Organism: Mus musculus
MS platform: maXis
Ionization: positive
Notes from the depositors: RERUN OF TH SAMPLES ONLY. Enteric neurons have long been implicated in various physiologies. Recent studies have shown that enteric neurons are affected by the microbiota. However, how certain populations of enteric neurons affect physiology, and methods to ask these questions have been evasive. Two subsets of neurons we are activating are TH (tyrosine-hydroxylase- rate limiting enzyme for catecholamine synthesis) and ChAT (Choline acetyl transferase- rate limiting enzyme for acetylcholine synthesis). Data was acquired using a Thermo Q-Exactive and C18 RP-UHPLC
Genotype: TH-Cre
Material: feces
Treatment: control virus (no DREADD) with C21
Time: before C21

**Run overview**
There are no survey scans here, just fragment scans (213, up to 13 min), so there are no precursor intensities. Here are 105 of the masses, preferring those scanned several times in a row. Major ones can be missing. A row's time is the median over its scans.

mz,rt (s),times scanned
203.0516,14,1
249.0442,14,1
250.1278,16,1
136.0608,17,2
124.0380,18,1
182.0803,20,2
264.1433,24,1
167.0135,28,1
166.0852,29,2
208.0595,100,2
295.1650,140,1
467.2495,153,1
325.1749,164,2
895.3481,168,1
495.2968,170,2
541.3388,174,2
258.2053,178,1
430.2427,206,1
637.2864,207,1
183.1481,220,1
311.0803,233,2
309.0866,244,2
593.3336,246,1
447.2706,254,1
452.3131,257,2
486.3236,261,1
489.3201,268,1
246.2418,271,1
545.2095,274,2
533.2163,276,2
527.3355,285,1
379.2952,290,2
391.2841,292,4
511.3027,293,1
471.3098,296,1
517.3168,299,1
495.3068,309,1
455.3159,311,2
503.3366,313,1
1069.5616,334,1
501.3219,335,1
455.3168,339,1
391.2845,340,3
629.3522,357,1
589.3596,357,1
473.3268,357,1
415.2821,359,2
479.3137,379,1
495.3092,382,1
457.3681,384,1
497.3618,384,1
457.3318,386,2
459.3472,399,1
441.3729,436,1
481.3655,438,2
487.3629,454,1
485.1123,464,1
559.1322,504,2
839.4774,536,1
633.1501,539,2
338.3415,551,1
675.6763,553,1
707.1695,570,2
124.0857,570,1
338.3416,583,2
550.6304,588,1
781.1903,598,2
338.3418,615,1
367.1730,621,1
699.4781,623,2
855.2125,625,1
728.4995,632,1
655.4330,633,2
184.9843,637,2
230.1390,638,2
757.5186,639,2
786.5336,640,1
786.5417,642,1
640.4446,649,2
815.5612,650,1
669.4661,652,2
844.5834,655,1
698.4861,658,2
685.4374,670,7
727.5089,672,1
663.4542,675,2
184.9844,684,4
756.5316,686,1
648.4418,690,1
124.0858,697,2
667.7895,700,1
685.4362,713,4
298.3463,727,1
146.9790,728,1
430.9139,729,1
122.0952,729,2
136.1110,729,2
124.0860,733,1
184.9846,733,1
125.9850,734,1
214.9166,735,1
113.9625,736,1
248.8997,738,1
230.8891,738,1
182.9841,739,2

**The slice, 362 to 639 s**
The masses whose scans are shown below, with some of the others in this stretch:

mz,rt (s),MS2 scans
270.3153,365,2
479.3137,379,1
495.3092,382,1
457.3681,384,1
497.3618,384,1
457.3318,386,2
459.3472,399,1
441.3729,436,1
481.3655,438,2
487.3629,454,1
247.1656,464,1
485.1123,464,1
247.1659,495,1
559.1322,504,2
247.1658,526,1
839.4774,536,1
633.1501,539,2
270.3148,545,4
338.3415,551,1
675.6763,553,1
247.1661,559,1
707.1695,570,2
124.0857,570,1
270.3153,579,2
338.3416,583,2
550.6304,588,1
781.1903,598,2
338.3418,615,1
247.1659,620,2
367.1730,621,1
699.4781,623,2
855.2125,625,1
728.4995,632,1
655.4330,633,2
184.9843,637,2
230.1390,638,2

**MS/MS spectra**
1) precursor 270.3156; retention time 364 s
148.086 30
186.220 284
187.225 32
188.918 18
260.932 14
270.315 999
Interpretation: Composition C18H40N+; not identified further.
Assigned peaks:
270.315: precursor
186.220: C12H28N+

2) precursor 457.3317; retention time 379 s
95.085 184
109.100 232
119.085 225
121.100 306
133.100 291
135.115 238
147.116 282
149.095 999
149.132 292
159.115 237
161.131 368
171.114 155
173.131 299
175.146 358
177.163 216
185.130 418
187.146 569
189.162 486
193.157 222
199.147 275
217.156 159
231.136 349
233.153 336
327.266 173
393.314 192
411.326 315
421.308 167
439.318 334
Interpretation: C29H45O4+; most likely C29H44O4 as [M+H]+. No structure assigned.
Possible structures for C29H44O4 [M+H]+ (probability):
30-Norhederagenin, C=C1CCC2(C(=O)O)CCC3(C)C(=CCC4C5(C)CCC(O)C(C)(CO)C5CCC43C)C2C1: 11%
CC(C)=CCCC1=C2C(CC3(C)C2CC(O)C2C4(C)CCC(O)C(C)C4CCC23C)OC1=O: 4%
none of these: 85%
Assigned peaks:
439.318: C29H43O3+
421.308: C29H41O2+
393.314: C28H41O+
327.266: C23H35O+
233.153: C15H21O2+
231.136: C15H19O2+
217.156: C15H21O+
199.147: C15H19+
193.157: C13H21O+
189.162: C14H21+
187.146: C14H19+
185.130: C14H17+
177.163: C13H21+
175.146: C13H19+
173.131: C13H17+
161.131: C12H17+
159.115: C12H15+
149.132: C11H17+
149.095: C10H13O+
147.116: C11H15+
135.115: C10H15+
133.100: C10H13+
121.100: C9H13+
119.085: C9H11+
109.100: C8H13+
95.085: C7H11+

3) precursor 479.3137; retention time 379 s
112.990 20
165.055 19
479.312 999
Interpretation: Composition C29H44NaO4+; not identified further. This ion alone may not settle the call.

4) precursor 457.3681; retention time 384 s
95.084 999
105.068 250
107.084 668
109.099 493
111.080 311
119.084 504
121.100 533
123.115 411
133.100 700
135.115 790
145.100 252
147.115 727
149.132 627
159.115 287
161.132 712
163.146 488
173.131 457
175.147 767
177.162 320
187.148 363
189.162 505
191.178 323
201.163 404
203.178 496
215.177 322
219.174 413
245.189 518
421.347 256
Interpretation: Composition C30H49O3+; not identified further. Class: Prenol lipids.
Assigned peaks:
245.189: C17H25O+
219.174: C15H23O+
215.177: C16H23+
203.178: C15H23+
201.163: C15H21+
191.178: C14H23+
189.162: C14H21+
187.148: C14H19+
177.162: C13H21+
175.147: C13H19+
173.131: C13H17+
163.146: C12H19+
161.132: C12H17+
159.115: C12H15+
149.132: C11H17+
147.115: C11H15+
145.100: C11H13+
135.115: C10H15+
133.100: C10H13+
123.115: C9H15+
121.100: C9H13+
119.084: C9H11+
111.080: C7H11O+
109.099: C8H13+
107.084: C8H11+
105.068: C8H9+
95.084: C7H11+

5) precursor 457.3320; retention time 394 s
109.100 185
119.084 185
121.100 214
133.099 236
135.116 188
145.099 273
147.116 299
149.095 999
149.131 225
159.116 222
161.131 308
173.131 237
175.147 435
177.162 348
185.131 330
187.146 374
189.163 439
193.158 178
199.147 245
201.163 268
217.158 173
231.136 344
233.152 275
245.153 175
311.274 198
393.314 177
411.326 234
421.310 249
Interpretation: C29H45O4+; most likely C29H44O4 as [M+H]+. No structure assigned.
Possible structures for C29H44O4 [M+H]+ (probability):
30-Norhederagenin, C=C1CCC2(C(=O)O)CCC3(C)C(=CCC4C5(C)CCC(O)C(C)(CO)C5CCC43C)C2C1: 11%
CC(C)=CCCC1=C2C(CC3(C)C2CC(O)C2C4(C)CCC(O)C(C)C4CCC23C)OC1=O: 4%
none of these: 85%
Assigned peaks:
393.314: C28H41O+
245.153: C16H21O2+
233.152: C15H21O2+
231.136: C15H19O2+
217.158: C15H21O+
201.163: C15H21+
199.147: C15H19+
193.158: C13H21O+
189.163: C14H21+
187.146: C14H19+
185.131: C14H17+
177.162: C13H21+
175.147: C13H19+
173.131: C13H17+
161.131: C12H17+
159.116: C12H15+
149.131: C11H17+
149.095: C10H13O+
147.116: C11H15+
145.099: C11H13+
135.116: C10H15+
133.099: C10H13+
121.100: C9H13+
119.084: C9H11+
109.100: C8H13+

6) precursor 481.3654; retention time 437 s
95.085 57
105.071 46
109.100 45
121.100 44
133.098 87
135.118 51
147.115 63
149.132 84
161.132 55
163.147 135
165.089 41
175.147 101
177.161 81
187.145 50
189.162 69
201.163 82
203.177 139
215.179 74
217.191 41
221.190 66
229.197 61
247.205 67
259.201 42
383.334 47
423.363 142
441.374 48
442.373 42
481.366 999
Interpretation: Low-mass fragments fit 163.147 C12H19+, 161.132 C12H17+, 149.132 C11H17+, 121.100 C9H13+, 109.100 C8H13+, 95.085 C7H11+. Formula: undetermined. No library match.

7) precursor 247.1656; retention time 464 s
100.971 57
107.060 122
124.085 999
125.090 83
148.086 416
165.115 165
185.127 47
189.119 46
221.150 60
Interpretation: Tentative composition C12H19N6+.
Assigned peaks:
221.150: C10H17N6+
148.086: C8H10N3+
124.085: C6H10N3+
107.060: C6H7N2+

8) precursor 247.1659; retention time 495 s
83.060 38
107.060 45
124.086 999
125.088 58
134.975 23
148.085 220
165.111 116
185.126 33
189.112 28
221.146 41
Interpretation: Tentative composition C12H19N6+.
Assigned peaks:
165.111: C8H13N4+
148.085: C8H10N3+
124.086: C6H10N3+
107.060: C6H7N2+

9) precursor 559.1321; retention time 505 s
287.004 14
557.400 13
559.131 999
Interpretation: Reads as siloxane background ion. A better scan would help confirm this.

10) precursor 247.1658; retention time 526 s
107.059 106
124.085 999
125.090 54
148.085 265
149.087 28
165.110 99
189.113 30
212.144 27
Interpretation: Tentative composition C12H19N6+.
Assigned peaks:
148.085: C8H10N3+
124.085: C6H10N3+
107.059: C6H7N2+

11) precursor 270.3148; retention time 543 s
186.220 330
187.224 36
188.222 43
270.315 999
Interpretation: Composition C18H40N+; not identified further.
Assigned peaks:
270.315: precursor
186.220: C12H28N+

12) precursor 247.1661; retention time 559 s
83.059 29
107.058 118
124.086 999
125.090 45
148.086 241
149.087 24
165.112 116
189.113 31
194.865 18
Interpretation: Tentative composition C12H19N6+.
Assigned peaks:
165.112: C8H13N4+
148.086: C8H10N3+
124.086: C6H10N3+
107.058: C6H7N2+

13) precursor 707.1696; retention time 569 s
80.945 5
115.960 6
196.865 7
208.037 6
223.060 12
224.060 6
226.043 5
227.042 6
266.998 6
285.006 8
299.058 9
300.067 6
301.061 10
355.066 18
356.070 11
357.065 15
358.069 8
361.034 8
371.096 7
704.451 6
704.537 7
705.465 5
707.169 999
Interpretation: Reads as siloxane background ion. A better scan would help confirm this.

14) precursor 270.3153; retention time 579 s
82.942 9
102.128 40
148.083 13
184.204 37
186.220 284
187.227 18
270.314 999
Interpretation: Composition C18H40N+; not identified further. Class: Organonitrogen compounds.
Assigned peaks:
270.314: precursor
186.220: C12H28N+
184.204: C12H26N+
102.128: C6H16N+

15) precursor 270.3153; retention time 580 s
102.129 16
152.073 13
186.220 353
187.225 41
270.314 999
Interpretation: Composition C18H40N+; not identified further. Class: Organonitrogen compounds.
Assigned peaks:
270.314: precursor
186.220: C12H28N+

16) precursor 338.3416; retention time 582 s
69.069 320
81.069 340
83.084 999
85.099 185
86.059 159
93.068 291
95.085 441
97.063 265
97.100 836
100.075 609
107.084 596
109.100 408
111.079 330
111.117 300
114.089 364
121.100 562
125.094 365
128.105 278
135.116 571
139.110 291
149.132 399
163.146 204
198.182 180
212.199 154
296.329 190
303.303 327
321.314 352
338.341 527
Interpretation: C22H44NO+; most likely C22H43NO as [M+H]+. No structure assigned. Class: Fatty Acyls.
Assigned peaks:
338.341: precursor
321.314: C22H41O+
303.303: C22H39+
296.329: C20H42N+
212.199: C13H26NO+
198.182: C12H24NO+
163.146: C12H19+
149.132: C11H17+
139.110: C9H15O+
135.116: C10H15+
128.105: C7H14NO+
125.094: C8H13O+
121.100: C9H13+
114.089: C6H12NO+
111.117: C8H15+
111.079: C7H11O+
109.100: C8H13+
107.084: C8H11+
100.075: C5H10NO+
97.100: C7H13+
97.063: C6H9O+
95.085: C7H11+
93.068: C7H9+
86.059: C4H8NO+
85.099: C6H13+
83.084: C6H11+
81.069: C6H9+
69.069: C5H9+

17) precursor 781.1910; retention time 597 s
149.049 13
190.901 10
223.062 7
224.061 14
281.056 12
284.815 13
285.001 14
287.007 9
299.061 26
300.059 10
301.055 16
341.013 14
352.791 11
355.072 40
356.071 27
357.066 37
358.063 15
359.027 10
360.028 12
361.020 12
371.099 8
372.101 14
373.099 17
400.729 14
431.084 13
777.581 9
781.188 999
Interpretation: Reads as siloxane background ion.

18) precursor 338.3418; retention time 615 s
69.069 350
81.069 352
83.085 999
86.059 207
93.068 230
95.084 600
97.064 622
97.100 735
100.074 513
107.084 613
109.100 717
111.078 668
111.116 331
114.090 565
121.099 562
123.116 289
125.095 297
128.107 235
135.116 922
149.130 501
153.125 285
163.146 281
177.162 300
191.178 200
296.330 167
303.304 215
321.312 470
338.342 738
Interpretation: C22H44NO+; most likely C22H43NO as [M+H]+. No structure assigned. Class: Fatty Acyls.
Assigned peaks:
338.342: precursor
321.312: C22H41O+
296.330: C20H42N+
177.162: C13H21+
163.146: C12H19+
153.125: C10H17O+
149.130: C11H17+
135.116: C10H15+
128.107: C7H14NO+
125.095: C8H13O+
123.116: C9H15+
121.099: C9H13+
114.090: C6H12NO+
111.116: C8H15+
111.078: C7H11O+
109.100: C8H13+
107.084: C8H11+
100.074: C5H10NO+
97.100: C7H13+
97.064: C6H9O+
95.084: C7H11+
86.059: C4H8NO+
83.085: C6H11+
81.069: C6H9+
69.069: C5H9+

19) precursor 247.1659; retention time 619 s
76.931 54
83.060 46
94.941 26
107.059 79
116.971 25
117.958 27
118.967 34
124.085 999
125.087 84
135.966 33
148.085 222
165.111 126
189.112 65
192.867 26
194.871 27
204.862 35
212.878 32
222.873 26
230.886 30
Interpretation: Tentative composition C12H19N6+.
Assigned peaks:
189.112: C10H13N4+
165.111: C8H13N4+
148.085: C8H10N3+
124.085: C6H10N3+
107.059: C6H7N2+
83.060: C4H7N2+

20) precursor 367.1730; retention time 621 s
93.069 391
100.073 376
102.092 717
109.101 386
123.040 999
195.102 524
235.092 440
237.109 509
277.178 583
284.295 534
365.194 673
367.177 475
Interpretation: Tentative composition C17H28NaO7+. The call may need more than this one scan.
Assigned peaks:
235.092: C11H16NaO4+
123.040: C5H8NaO2+
109.101: C8H13+
93.069: C7H9+

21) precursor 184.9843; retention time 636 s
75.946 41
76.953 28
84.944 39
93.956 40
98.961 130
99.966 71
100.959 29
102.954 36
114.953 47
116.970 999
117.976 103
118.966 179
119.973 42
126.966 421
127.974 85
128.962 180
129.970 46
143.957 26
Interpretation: Reads as inorganic or metal-containing ion.

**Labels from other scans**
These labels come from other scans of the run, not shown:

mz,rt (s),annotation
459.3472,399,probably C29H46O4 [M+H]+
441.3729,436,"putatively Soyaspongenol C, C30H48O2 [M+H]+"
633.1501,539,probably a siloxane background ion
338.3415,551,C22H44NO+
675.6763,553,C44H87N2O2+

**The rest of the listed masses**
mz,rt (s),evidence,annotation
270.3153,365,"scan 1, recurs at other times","C18H40N+ (perhaps background, or a peak's tail)"
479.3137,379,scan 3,probably C29H44NaO4+
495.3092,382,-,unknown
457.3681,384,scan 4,C30H49O3+
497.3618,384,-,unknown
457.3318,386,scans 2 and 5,probably C29H44O4 [M+H]+
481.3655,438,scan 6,unknown
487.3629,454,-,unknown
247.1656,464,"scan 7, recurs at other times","tentatively C12H19N6+ (perhaps background, or a peak's tail)"
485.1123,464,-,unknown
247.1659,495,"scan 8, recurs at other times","tentatively C12H19N6+ (perhaps background, or a peak's tail)"
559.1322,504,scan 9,probably a siloxane background ion
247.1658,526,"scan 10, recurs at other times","tentatively C12H19N6+ (perhaps background, or a peak's tail)"
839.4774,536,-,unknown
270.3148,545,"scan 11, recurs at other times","C18H40N+ (perhaps background, or a peak's tail)"
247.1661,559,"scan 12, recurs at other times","tentatively C12H19N6+ (perhaps background, or a peak's tail)"
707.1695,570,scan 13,probably a siloxane background ion
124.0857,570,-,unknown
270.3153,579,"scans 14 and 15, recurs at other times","C18H40N+ (perhaps background, or a peak's tail)"
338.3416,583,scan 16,probably C22H43NO [M+H]+
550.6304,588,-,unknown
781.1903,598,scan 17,probably a siloxane background ion
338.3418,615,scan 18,probably C22H43NO [M+H]+
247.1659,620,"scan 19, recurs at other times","tentatively C12H19N6+ (perhaps background, or a peak's tail)"
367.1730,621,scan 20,tentatively C17H28NaO7+
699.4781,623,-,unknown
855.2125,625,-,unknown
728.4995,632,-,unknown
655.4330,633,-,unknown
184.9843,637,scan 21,probably an inorganic or metal-containing ion
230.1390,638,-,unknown